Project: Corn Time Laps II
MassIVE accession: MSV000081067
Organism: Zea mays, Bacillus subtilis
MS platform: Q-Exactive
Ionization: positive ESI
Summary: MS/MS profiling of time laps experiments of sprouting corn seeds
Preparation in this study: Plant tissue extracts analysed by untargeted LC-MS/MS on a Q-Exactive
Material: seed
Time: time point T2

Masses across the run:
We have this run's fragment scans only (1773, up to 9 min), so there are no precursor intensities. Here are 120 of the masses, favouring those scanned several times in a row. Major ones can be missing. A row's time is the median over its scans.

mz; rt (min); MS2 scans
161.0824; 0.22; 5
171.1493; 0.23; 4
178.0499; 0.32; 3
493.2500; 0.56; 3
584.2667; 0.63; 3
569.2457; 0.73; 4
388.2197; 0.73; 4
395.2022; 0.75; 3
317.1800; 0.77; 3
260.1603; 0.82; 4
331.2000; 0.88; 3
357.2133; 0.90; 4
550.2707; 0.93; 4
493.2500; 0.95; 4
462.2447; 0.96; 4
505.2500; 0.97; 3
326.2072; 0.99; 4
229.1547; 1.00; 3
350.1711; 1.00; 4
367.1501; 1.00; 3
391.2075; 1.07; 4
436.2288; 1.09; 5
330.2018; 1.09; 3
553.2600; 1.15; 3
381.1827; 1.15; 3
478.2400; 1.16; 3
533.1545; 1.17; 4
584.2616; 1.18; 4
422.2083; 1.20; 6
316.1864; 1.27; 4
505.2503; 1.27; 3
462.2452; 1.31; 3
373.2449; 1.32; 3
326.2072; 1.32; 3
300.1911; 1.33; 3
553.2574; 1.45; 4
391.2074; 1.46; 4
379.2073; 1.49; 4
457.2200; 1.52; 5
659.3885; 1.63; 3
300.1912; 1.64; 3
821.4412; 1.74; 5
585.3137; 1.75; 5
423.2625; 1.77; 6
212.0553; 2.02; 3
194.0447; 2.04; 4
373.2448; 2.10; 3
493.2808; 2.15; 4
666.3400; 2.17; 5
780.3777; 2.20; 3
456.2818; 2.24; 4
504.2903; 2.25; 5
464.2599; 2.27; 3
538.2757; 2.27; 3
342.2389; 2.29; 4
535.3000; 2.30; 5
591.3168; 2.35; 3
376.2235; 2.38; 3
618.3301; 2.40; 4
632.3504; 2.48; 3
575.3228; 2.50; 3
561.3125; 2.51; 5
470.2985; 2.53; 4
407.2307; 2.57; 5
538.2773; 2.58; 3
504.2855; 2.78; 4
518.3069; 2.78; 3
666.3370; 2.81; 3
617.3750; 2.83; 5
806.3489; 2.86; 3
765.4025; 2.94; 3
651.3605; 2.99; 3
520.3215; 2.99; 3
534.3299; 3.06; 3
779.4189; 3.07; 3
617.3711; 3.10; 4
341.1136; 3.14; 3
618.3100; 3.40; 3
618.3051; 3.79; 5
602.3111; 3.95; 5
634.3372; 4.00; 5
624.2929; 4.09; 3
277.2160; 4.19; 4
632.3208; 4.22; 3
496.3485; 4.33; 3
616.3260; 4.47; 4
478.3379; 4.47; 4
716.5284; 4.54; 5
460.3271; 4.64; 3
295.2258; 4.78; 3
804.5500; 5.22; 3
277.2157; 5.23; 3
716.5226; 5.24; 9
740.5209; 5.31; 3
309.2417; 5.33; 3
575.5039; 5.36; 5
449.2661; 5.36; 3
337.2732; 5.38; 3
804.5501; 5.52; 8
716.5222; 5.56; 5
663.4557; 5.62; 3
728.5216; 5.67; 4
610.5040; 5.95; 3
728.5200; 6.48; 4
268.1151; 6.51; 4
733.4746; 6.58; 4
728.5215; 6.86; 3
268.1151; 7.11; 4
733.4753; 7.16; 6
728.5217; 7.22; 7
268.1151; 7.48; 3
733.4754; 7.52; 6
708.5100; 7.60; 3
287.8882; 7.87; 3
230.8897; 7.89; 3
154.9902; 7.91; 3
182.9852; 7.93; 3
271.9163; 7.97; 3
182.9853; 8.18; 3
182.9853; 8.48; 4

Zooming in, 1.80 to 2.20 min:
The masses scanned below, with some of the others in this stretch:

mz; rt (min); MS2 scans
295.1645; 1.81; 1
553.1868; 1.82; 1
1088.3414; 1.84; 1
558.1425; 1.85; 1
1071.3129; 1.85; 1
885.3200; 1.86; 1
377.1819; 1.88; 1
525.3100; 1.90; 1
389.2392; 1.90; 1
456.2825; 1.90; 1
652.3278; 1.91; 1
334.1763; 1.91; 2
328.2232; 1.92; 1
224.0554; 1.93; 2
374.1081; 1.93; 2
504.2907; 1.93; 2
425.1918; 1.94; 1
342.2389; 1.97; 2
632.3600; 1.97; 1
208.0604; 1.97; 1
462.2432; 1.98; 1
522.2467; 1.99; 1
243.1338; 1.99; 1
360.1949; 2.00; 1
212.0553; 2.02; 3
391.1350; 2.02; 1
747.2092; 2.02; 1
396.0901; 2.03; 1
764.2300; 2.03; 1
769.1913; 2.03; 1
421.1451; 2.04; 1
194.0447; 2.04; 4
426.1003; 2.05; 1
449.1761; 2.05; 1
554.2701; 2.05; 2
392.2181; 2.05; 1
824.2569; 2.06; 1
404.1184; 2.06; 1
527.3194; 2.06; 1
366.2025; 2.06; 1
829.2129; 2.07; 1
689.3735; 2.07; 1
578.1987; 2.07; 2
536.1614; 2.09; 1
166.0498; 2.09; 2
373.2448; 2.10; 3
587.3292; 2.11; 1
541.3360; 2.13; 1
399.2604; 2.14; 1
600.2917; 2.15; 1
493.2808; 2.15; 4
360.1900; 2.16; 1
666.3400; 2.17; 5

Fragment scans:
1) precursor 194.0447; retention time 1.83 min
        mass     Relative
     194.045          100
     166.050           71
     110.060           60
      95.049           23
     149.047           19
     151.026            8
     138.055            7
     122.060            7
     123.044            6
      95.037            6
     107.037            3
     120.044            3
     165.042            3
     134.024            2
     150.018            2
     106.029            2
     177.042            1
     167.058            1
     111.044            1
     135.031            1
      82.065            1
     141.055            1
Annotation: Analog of Coixol (COc1ccc2[nH]c(=O)oc2c1); mass difference +27.9949, +CO. (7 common, 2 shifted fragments) Formula C9H7NO4, [M+H]+. The scaffold is a hypothesis.
Annotated peaks:
- 95.049 C6H7O+ (loss of C3HNO3)
- 106.029 C6H4NO+ (loss of C3H4O3)
- 110.060 C6H8NO+ (loss of C3O3)
- 122.060 C7H8NO+ (loss of C2O3)
- 123.044 C7H7O2+ (loss of C2HNO2)
- 134.024 C7H4NO2+ (loss of C2H4O2)
- 138.055 C7H8NO2+ (loss of C2O2)
- 151.026 C7H5NO3+•
- 166.050 C8H8NO3+ (loss of CO)
- 194.045 C9H8NO4+ (precursor)

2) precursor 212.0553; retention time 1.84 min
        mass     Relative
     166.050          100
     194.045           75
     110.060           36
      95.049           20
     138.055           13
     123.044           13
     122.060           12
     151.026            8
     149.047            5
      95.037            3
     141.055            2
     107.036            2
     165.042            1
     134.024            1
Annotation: Ion formula C9H10NO5+; adduct and structure open.
Annotated peaks:
- 95.049 C6H7O+
- 110.060 C6H8NO+
- 122.060 C7H8NO+ (loss of C2H2O4)
- 123.044 C7H7O2+ (loss of C2H3NO3)
- 138.055 C7H8NO2+ (loss of C2H2O3)
- 166.050 C8H8NO3+ (loss of CH2O2)
- 194.045 C9H8NO4+ (loss of H2O)

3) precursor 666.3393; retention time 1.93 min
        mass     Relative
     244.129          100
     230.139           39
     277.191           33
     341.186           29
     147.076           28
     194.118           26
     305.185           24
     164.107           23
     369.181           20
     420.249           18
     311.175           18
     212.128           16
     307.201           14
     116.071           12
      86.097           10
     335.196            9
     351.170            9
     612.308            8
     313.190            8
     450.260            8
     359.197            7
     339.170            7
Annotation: Fragments with one fitting formula: 147.076 C5H11N2O3+, 116.071 C5H10NO2+, 86.097 C5H12N+.

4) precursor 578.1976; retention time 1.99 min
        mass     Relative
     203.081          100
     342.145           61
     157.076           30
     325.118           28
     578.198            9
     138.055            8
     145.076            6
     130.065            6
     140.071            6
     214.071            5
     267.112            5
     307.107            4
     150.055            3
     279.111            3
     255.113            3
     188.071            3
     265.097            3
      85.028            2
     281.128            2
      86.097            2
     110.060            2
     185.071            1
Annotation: Fragments with one fitting formula: 157.076 C10H9N2+, 145.076 C9H9N2+, 130.065 C9H8N+.

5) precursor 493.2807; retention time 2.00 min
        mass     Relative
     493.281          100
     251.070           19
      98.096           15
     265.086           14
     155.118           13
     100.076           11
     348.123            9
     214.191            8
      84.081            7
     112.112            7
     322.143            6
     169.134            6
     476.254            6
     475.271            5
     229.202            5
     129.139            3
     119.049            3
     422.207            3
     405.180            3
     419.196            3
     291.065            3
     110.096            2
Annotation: Tentatively O=C1C2c3cc(ccc3OC2c2ccc(O)cc2)C2CC(O)=NCCCN1CCCCNCCCN2 or a related isomer (C28H36N4O4, [M+H]+).
Structure candidates for C28H36N4O4 [M+H]+, most likely first:
- O=C1C2c3cc(ccc3OC2c2ccc(O)cc2)C2CC(O)=NCCCN1CCCCNCCCN2: 28%
- O=C1CC2NCCCNCCCCN(CCCN1)C(=O)C=Cc1ccc(O)c(c1)Oc1ccc2cc1: 17%
- O=C1CC2NCCCCNCCCN(CCCN1)C(=O)C1c3cc2ccc3OC1c1ccc(O)cc1: 5%
- O=C1CC2NCCCNCCCCN(CCCN1)C(=O)C1c3c(cccc32)OC1c1ccc(O)cc1: 4%
- something else: 46%
Annotated peaks:
- 84.081 C5H10N+
- 98.096 C6H12N+
- 100.076 C5H10NO+
- 110.096 C7H12N+
- 112.112 C7H14N+
- 119.049 C8H7O+
- 129.139 C7H17N2+
- 155.118 C8H15N2O+
- 169.134 C9H17N2O+
- 214.191 C11H24N3O+
- 229.202 C11H25N4O+
- 251.070 C16H11O3+
- 265.086 C17H13O3+
- 291.065 C18H11O4+
- 322.143 C20H20NO3+
- 348.123 C21H18NO4+
- 405.180 C24H25N2O4+ (loss of C4H12N2)
- 419.196 C25H27N2O4+ (loss of C3H10N2)
- 422.207 C24H28N3O4+ (loss of C4H9N)
- 475.271 C28H35N4O3+ (loss of H2O)
- 476.254 C28H34N3O4+ (loss of NH3)
- 493.281 C28H37N4O4+ (precursor)

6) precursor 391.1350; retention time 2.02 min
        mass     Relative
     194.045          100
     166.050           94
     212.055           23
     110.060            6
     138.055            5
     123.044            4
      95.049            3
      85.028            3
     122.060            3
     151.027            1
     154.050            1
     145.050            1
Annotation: DIMBOA + O-Hex, COc1ccc2c(c1)OC(OC1OC(CO)C(O)C(O)C1O)C(=O)N2O or a close isomer (C15H19NO10, [M+NH4]+).
Annotated peaks:
- 110.060 C6H8NO+
- 123.044 C7H7O2+
- 138.055 C7H8NO2+
- 166.050 C8H8NO3+
- 194.045 C9H8NO4+
- 212.055 C9H10NO5+

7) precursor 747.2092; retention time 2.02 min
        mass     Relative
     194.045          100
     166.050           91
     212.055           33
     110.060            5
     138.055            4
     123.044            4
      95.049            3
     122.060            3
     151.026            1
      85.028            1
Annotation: Comes out with scan 6, and the two masses fit one molecule, C15H19NO10, as [M+NH4]+ there and [2M+H]+ here. So this ion is probably C30H39N2O20+.
Annotated peaks:
- 110.060 C6H8NO+
- 138.055 C7H8NO2+
- 166.050 C8H8NO3+
- 194.045 C9H8NO4+
- 212.055 C9H10NO5+

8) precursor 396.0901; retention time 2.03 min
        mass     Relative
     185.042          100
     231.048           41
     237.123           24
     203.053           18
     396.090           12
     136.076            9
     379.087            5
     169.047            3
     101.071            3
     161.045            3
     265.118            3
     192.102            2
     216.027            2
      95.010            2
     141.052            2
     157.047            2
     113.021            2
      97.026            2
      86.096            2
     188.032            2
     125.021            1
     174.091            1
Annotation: Elutes with scan 6, and together they fit one molecule, C15H19NO10, as [M+NH4]+ there and [M+Na]+ here. [M+Na]+ of C15H19NO10; probably DIMBOA + O-Hex, COc1ccc2c(c1)OC(OC1OC(CO)C(O)C(O)C1O)C(=O)N2O or a near isomer.
Annotated peaks:
- 136.076 C8H10NO+
- 185.042 C6H10NaO5+
- 203.053 C6H12NaO6+
- 231.048 C7H12NaO7+
- 396.090 C15H19NNaO10+ (precursor)

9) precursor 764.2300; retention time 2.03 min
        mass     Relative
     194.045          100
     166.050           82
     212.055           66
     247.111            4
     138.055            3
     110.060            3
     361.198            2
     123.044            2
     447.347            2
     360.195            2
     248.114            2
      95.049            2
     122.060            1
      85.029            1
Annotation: Ion C30H42N3O20+, likely [2M+NH4]+ of C15H19NO10; structure open. This ion alone may not settle the call.
Annotated peaks:
- 166.050 C8H8NO3+
- 194.045 C9H8NO4+
- 212.055 C9H10NO5+
- 247.111 C18H15O+

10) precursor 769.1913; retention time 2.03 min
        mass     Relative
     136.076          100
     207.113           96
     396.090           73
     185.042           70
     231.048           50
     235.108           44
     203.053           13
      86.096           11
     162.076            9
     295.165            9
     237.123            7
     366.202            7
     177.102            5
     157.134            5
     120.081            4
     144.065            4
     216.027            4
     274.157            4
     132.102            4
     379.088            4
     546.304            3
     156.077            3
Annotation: Appears at about the same time as scan 6, and the two masses fit one molecule, C15H19NO10, as [M+NH4]+ there and [2M+Na]+ here. That would make the ion C30H38N2NaO20+.
Annotated peaks:
- 86.096 C5H12N+
- 120.081 C8H10N+
- 136.076 C8H10NO+
- 144.065 C6H10NO3+
- 157.134 C8H17N2O+
- 162.076 C6H12NO4+
- 177.102 C10H13N2O+
- 185.042 C6H10NaO5+
- 203.053 C6H12NaO6+
- 207.113 C11H15N2O2+
- 231.048 C7H12NaO7+
- 235.108 C12H15N2O3+
- 237.123 C12H17N2O3+

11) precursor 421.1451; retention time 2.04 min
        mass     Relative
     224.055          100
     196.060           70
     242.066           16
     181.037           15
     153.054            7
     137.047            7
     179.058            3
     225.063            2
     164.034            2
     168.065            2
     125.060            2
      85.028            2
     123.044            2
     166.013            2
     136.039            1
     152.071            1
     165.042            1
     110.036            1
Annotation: [M+NH4]+ of C16H21NO11; probably COc1ccc2c(c1OC)OC(OC1OC(CO)C(O)C(O)C1O)C(=O)N2O or a near isomer.
Annotated peaks:
- 153.054 C8H9O3+
- 181.037 C8H7NO4+•
- 196.060 C9H10NO4+
- 224.055 C10H10NO5+
- 242.066 C10H12NO6+

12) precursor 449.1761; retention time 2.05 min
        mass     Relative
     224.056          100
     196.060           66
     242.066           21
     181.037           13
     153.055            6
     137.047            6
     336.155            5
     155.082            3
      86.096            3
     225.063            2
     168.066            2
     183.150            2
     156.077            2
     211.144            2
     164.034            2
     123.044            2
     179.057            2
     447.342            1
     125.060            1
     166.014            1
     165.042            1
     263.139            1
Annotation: Ion C18H29N2O11+, likely [M+NH4]+ of C18H25NO11; structure open. A better scan would help confirm this.
Annotated peaks:
- 153.055 C8H9O3+
- 181.037 C8H7NO4+•
- 196.060 C9H10NO4+
- 224.056 C10H10NO5+
- 242.066 C10H12NO6+

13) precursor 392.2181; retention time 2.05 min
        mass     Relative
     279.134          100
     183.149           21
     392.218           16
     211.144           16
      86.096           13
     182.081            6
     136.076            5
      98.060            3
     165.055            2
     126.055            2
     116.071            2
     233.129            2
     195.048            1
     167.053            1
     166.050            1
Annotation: Tentatively Ile-Pro-Tyr, CCC(C)C(N)C(=O)N1CCCC1C(=O)NC(Cc1ccc(O)cc1)C(=O)O or a related isomer (C20H29N3O5, [M+H]+).
Structure candidates for C20H29N3O5 [M+H]+, most likely first:
- Ile-Pro-Tyr, CCC(C)C(N)C(=O)N1CCCC1C(=O)NC(Cc1ccc(O)cc1)C(=O)O: 19%
- Leu-Pro-Tyr, CC(C)CC(N)C(=O)N1CCCC1C(=O)NC(Cc1ccc(O)cc1)C(=O)O: 18%
- something else: 63%
Annotated peaks:
- 86.096 C5H12N+
- 136.076 C8H10NO+
- 182.081 C9H12NO3+
- 183.149 C10H19N2O+
- 211.144 C11H19N2O2+
- 279.134 C14H19N2O4+
- 392.218 C20H30N3O5+ (precursor)

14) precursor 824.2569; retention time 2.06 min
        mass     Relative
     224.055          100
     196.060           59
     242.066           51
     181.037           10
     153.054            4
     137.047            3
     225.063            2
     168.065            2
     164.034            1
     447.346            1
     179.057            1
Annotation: Appears at about the same time as scan 11, and together they fit one molecule, C16H21NO11, as [M+NH4]+ there and [2M+NH4]+ here. So this ion is probably C32H46N3O22+.
Annotated peaks:
- 153.054 C8H9O3+
- 181.037 C8H7NO4+•
- 196.060 C9H10NO4+
- 224.055 C10H10NO5+
- 242.066 C10H12NO6+

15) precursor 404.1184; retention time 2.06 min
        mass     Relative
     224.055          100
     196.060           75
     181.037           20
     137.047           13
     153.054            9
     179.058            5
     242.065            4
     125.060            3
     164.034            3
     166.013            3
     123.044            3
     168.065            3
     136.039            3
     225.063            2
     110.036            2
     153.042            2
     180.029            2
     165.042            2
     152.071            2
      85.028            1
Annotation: Appears at about the same time as scan 11, and together they fit one molecule, C16H21NO11, as [M+NH4]+ there and [M+H]+ here. Tentatively COc1ccc2c(c1OC)OC(OC1OC(CO)C(O)C(O)C1O)C(=O)N2O or a related isomer (C16H21NO11, [M+H]+).
Annotated peaks:
- 137.047 C7H7NO2+•
- 153.054 C8H9O3+
- 181.037 C8H7NO4+•
- 196.060 C9H10NO4+
- 224.055 C10H10NO5+
- 242.065 C10H12NO6+

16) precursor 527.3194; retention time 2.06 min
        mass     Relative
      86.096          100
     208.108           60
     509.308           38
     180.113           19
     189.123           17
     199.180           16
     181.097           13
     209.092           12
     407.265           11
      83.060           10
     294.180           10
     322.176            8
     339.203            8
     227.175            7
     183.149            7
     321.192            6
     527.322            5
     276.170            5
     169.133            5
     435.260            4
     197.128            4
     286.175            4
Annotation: Ion C24H43N6O7+, likely [M+H]+ of C24H42N6O7; structure open.
Annotated peaks:
- 83.060 C4H7N2+
- 86.096 C5H12N+
- 169.133 C9H17N2O+
- 180.113 C9H14N3O+
- 181.097 C9H13N2O2+
- 183.149 C10H19N2O+
- 189.123 C8H17N2O3+
- 197.128 C10H17N2O2+
- 199.180 C11H23N2O+
- 208.108 C10H14N3O2+
- 209.092 C10H13N2O3+
- 227.175 C12H23N2O2+
- 276.170 C15H22N3O2+
- 294.180 C15H24N3O3+
- 322.176 C16H24N3O4+
- 339.203 C16H27N4O4+
- 407.265 C21H35N4O4+
- 435.260 C22H35N4O5+ (loss of C2H8N2O2)
- 509.308 C24H41N6O6+ (loss of H2O)
- 527.322 C24H43N6O7+ (precursor)

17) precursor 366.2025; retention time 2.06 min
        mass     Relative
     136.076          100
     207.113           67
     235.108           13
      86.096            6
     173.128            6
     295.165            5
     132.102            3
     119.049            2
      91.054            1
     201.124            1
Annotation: Tentatively Ala-Tyr-Leu, CC(C)CC(NC(=O)C(Cc1ccc(O)cc1)NC(=O)C(C)N)C(=O)O or a related isomer (C18H27N3O5, [M+H]+).
Annotated peaks:
- 86.096 C5H12N+
- 136.076 C8H10NO+
- 173.128 C8H17N2O2+
- 207.113 C11H15N2O2+
- 235.108 C12H15N2O3+
- 295.165 C15H23N2O4+ (loss of C3H5NO)

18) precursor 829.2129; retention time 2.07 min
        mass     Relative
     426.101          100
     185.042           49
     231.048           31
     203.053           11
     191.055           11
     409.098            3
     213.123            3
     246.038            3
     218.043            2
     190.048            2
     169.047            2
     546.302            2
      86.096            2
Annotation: Appears at about the same time as scan 11, and together they fit one molecule, C16H21NO11, as [M+NH4]+ there and [2M+Na]+ here. That would make the ion C32H42N2NaO22+.
Annotated peaks:
- 185.042 C6H10NaO5+
- 191.055 C7H11O6+
- 203.053 C6H12NaO6+
- 231.048 C7H12NaO7+

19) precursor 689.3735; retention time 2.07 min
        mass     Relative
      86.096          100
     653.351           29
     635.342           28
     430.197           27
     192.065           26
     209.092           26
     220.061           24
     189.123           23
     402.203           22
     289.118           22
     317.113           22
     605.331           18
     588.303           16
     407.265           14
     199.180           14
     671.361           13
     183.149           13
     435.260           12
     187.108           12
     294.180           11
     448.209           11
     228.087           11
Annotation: Precursor loses H2O to 671.361, 2 H2O to 653.351, 3 H2O to 635.342. Fragments with one fitting formula: 86.096 C5H12N+. Possible markers: 86.096 (leucine or isoleucine immonium).

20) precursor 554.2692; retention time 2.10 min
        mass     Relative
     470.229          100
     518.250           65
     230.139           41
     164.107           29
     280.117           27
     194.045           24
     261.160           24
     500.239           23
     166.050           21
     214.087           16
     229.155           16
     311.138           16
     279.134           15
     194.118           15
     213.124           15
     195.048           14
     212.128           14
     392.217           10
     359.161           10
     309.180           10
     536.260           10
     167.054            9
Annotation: Ion C26H40N3O10+, likely [M+H]+ of C26H39N3O10; structure open.
Structure candidates for C26H39N3O10 [M+H]+, most likely first:
- CC(C)CC(NCC(=O)C(O)C(O)C(O)CO)C(=O)N1CCCC1C(=O)NC(Cc1ccc(O)cc1)C(=O)O (in silico): 9%
- CCC(C)C(NCC(=O)C(O)C(O)C(O)CO)C(=O)N1CCCC1C(=O)NC(Cc1ccc(O)cc1)C(=O)O (in silico): 5%
- something else: 86%
Annotated peaks:
- 164.107 C10H14NO+
- 166.050 C8H8NO3+
- 194.045 C9H8NO4+
- 194.118 C11H16NO2+
- 212.128 C11H18NO3+
- 213.124 C10H17N2O3+
- 214.087 C13H12NO2+
- 229.155 C11H21N2O3+
- 230.139 C11H20NO4+
- 261.160 C15H21N2O2+
- 279.134 C14H19N2O4+
- 280.117 C14H18NO5+
- 309.180 C16H25N2O4+
- 311.138 C15H21NO6+•
- 359.161 C19H23N2O5+
- 392.217 C20H30N3O5+
- 470.229 C25H32N3O6+
- 500.239 C26H34N3O7+ (loss of 3 H2O)
- 518.250 C26H36N3O8+ (loss of 2 H2O)
- 536.260 C26H38N3O9+ (loss of H2O)

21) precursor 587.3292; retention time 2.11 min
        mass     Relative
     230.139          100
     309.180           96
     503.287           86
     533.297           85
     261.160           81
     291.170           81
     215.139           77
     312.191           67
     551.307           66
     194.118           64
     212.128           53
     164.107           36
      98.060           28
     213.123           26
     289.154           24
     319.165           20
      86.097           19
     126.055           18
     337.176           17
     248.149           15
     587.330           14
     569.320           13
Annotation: Precursor loses H2O to 569.320, 2 H2O to 551.307, 3 H2O to 533.297. Fragments with one fitting formula: 86.097 C5H12N+. Possible markers: 86.097 (leucine or isoleucine immonium).

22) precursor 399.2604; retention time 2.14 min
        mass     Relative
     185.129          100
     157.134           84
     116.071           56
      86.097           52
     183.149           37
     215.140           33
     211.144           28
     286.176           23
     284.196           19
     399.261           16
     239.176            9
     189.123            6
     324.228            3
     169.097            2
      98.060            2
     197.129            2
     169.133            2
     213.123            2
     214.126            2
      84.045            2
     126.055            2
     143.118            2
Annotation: Tentatively CCC(C)C(N)C(=O)NC(C)C(=O)NC(C(=O)N1CCCC1C(=O)O)C(C)C or a related isomer (C19H34N4O5, [M+H]+).
Annotated peaks:
- 86.097 C5H12N+
- 116.071 C5H10NO2+
- 157.134 C8H17N2O+
- 183.149 C10H19N2O+
- 185.129 C9H17N2O2+
- 189.123 C8H17N2O3+
- 211.144 C11H19N2O2+
- 215.140 C10H19N2O3+
- 239.176 C13H23N2O2+
- 284.196 C14H26N3O3+
- 286.176 C13H24N3O4+
- 399.261 C19H35N4O5+ (precursor)

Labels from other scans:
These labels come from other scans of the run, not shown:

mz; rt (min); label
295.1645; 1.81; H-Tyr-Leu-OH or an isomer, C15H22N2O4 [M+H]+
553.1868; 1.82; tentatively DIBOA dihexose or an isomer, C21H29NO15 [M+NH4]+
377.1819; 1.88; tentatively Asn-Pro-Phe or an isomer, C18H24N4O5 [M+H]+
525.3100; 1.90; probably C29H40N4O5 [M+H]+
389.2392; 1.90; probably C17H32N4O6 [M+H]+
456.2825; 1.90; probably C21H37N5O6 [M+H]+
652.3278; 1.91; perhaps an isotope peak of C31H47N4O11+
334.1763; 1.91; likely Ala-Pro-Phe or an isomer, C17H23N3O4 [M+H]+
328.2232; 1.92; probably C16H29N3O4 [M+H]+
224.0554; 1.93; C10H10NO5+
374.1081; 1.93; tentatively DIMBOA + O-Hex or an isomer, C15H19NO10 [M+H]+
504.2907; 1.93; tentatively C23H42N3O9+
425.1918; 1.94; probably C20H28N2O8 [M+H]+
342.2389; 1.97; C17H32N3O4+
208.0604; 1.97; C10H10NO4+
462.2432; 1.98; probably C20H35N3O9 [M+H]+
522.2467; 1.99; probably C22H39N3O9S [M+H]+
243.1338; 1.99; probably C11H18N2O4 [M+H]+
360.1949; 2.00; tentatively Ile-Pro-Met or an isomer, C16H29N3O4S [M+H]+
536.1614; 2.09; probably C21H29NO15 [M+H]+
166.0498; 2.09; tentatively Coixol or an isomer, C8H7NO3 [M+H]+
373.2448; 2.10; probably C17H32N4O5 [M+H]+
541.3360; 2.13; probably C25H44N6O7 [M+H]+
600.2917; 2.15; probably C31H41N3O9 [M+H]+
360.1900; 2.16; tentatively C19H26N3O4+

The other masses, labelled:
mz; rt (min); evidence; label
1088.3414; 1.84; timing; probably [2M+NH4]+ of the molecule that gives 553.1868 (tentatively DIBOA dihexose or an isomer)
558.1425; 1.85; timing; probably [M+Na]+ of the molecule that gives 553.1868 (tentatively DIBOA dihexose or an isomer)
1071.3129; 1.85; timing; probably [2M+H]+ of the molecule that gives 553.1868 (tentatively DIBOA dihexose or an isomer)
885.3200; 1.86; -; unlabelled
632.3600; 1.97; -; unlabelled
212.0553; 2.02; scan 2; C9H10NO5+
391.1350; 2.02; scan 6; DIMBOA + O-Hex or an isomer, C15H19NO10 [M+NH4]+
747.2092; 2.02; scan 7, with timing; probably [2M+H]+ of the molecule that gives 391.1350 (DIMBOA + O-Hex or an isomer)
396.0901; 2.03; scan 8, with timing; probably [M+Na]+ of the molecule that gives 391.1350 (DIMBOA + O-Hex or an isomer)
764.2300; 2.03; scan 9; probably C15H19NO10 [2M+NH4]+
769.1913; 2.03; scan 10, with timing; probably [2M+Na]+ of the molecule that gives 391.1350 (DIMBOA + O-Hex or an isomer)
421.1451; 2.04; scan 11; likely COc1ccc2c(c1OC)OC(OC1OC(CO)C(O)C(O)C1O)C(=O)N2O or an isomer, C16H21NO11 [M+NH4]+
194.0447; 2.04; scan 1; probably C9H7NO4 [M+H]+
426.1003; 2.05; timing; probably [M+Na]+ of the molecule that gives 421.1451 (C16H21NO11)
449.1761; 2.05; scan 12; probably C18H25NO11 [M+NH4]+
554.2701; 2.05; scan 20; probably C26H39N3O10 [M+H]+
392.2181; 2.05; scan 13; tentatively Ile-Pro-Tyr or an isomer, C20H29N3O5 [M+H]+
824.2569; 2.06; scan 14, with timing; probably [2M+NH4]+ of the molecule that gives 421.1451 (C16H21NO11)
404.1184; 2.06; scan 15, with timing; probably [M+H]+ of the molecule that gives 421.1451 (C16H21NO11)
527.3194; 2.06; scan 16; probably C24H42N6O7 [M+H]+
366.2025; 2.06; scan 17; tentatively Ala-Tyr-Leu or an isomer, C18H27N3O5 [M+H]+
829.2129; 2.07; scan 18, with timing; probably [2M+Na]+ of the molecule that gives 421.1451 (C16H21NO11)
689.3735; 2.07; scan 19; unlabelled
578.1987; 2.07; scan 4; unlabelled
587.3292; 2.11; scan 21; unlabelled
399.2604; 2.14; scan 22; tentatively CCC(C)C(N)C(=O)NC(C)C(=O)NC(C(=O)N1CCCC1C(=O)O)C(C)C or an isomer, C19H34N4O5 [M+H]+
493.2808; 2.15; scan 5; tentatively O=C1C2c3cc(ccc3OC2c2ccc(O)cc2)C2CC(O)=NCCCN1CCCCNCCCN2 or an isomer, C28H36N4O4 [M+H]+
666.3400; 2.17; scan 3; unlabelled

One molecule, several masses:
- At 1.82 min, 4 masses probably come from one molecule, tentatively DIBOA dihexose or an isomer (C21H29NO15): 553.1868 [M+NH4]+, 558.1425 [M+Na]+, 1071.3129 [2M+H]+ and 1088.3414 [2M+NH4]+.
- At 2.02 min, 4 masses probably come from one molecule, DIMBOA + O-Hex or an isomer (C15H19NO10): 391.1350 [M+NH4]+, 396.0901 [M+Na]+, 747.2092 [2M+H]+ and 769.1913 [2M+Na]+.
- At 2.04 min, 5 masses probably come from one molecule, likely COc1ccc2c(c1OC)OC(OC1OC(CO)C(O)C(O)C1O)C(=O)N2O or an isomer (C16H21NO11): 421.1451 [M+NH4]+, 404.1184 [M+H]+, 426.1003 [M+Na]+, 829.2129 [2M+Na]+ and 824.2569 [2M+NH4]+.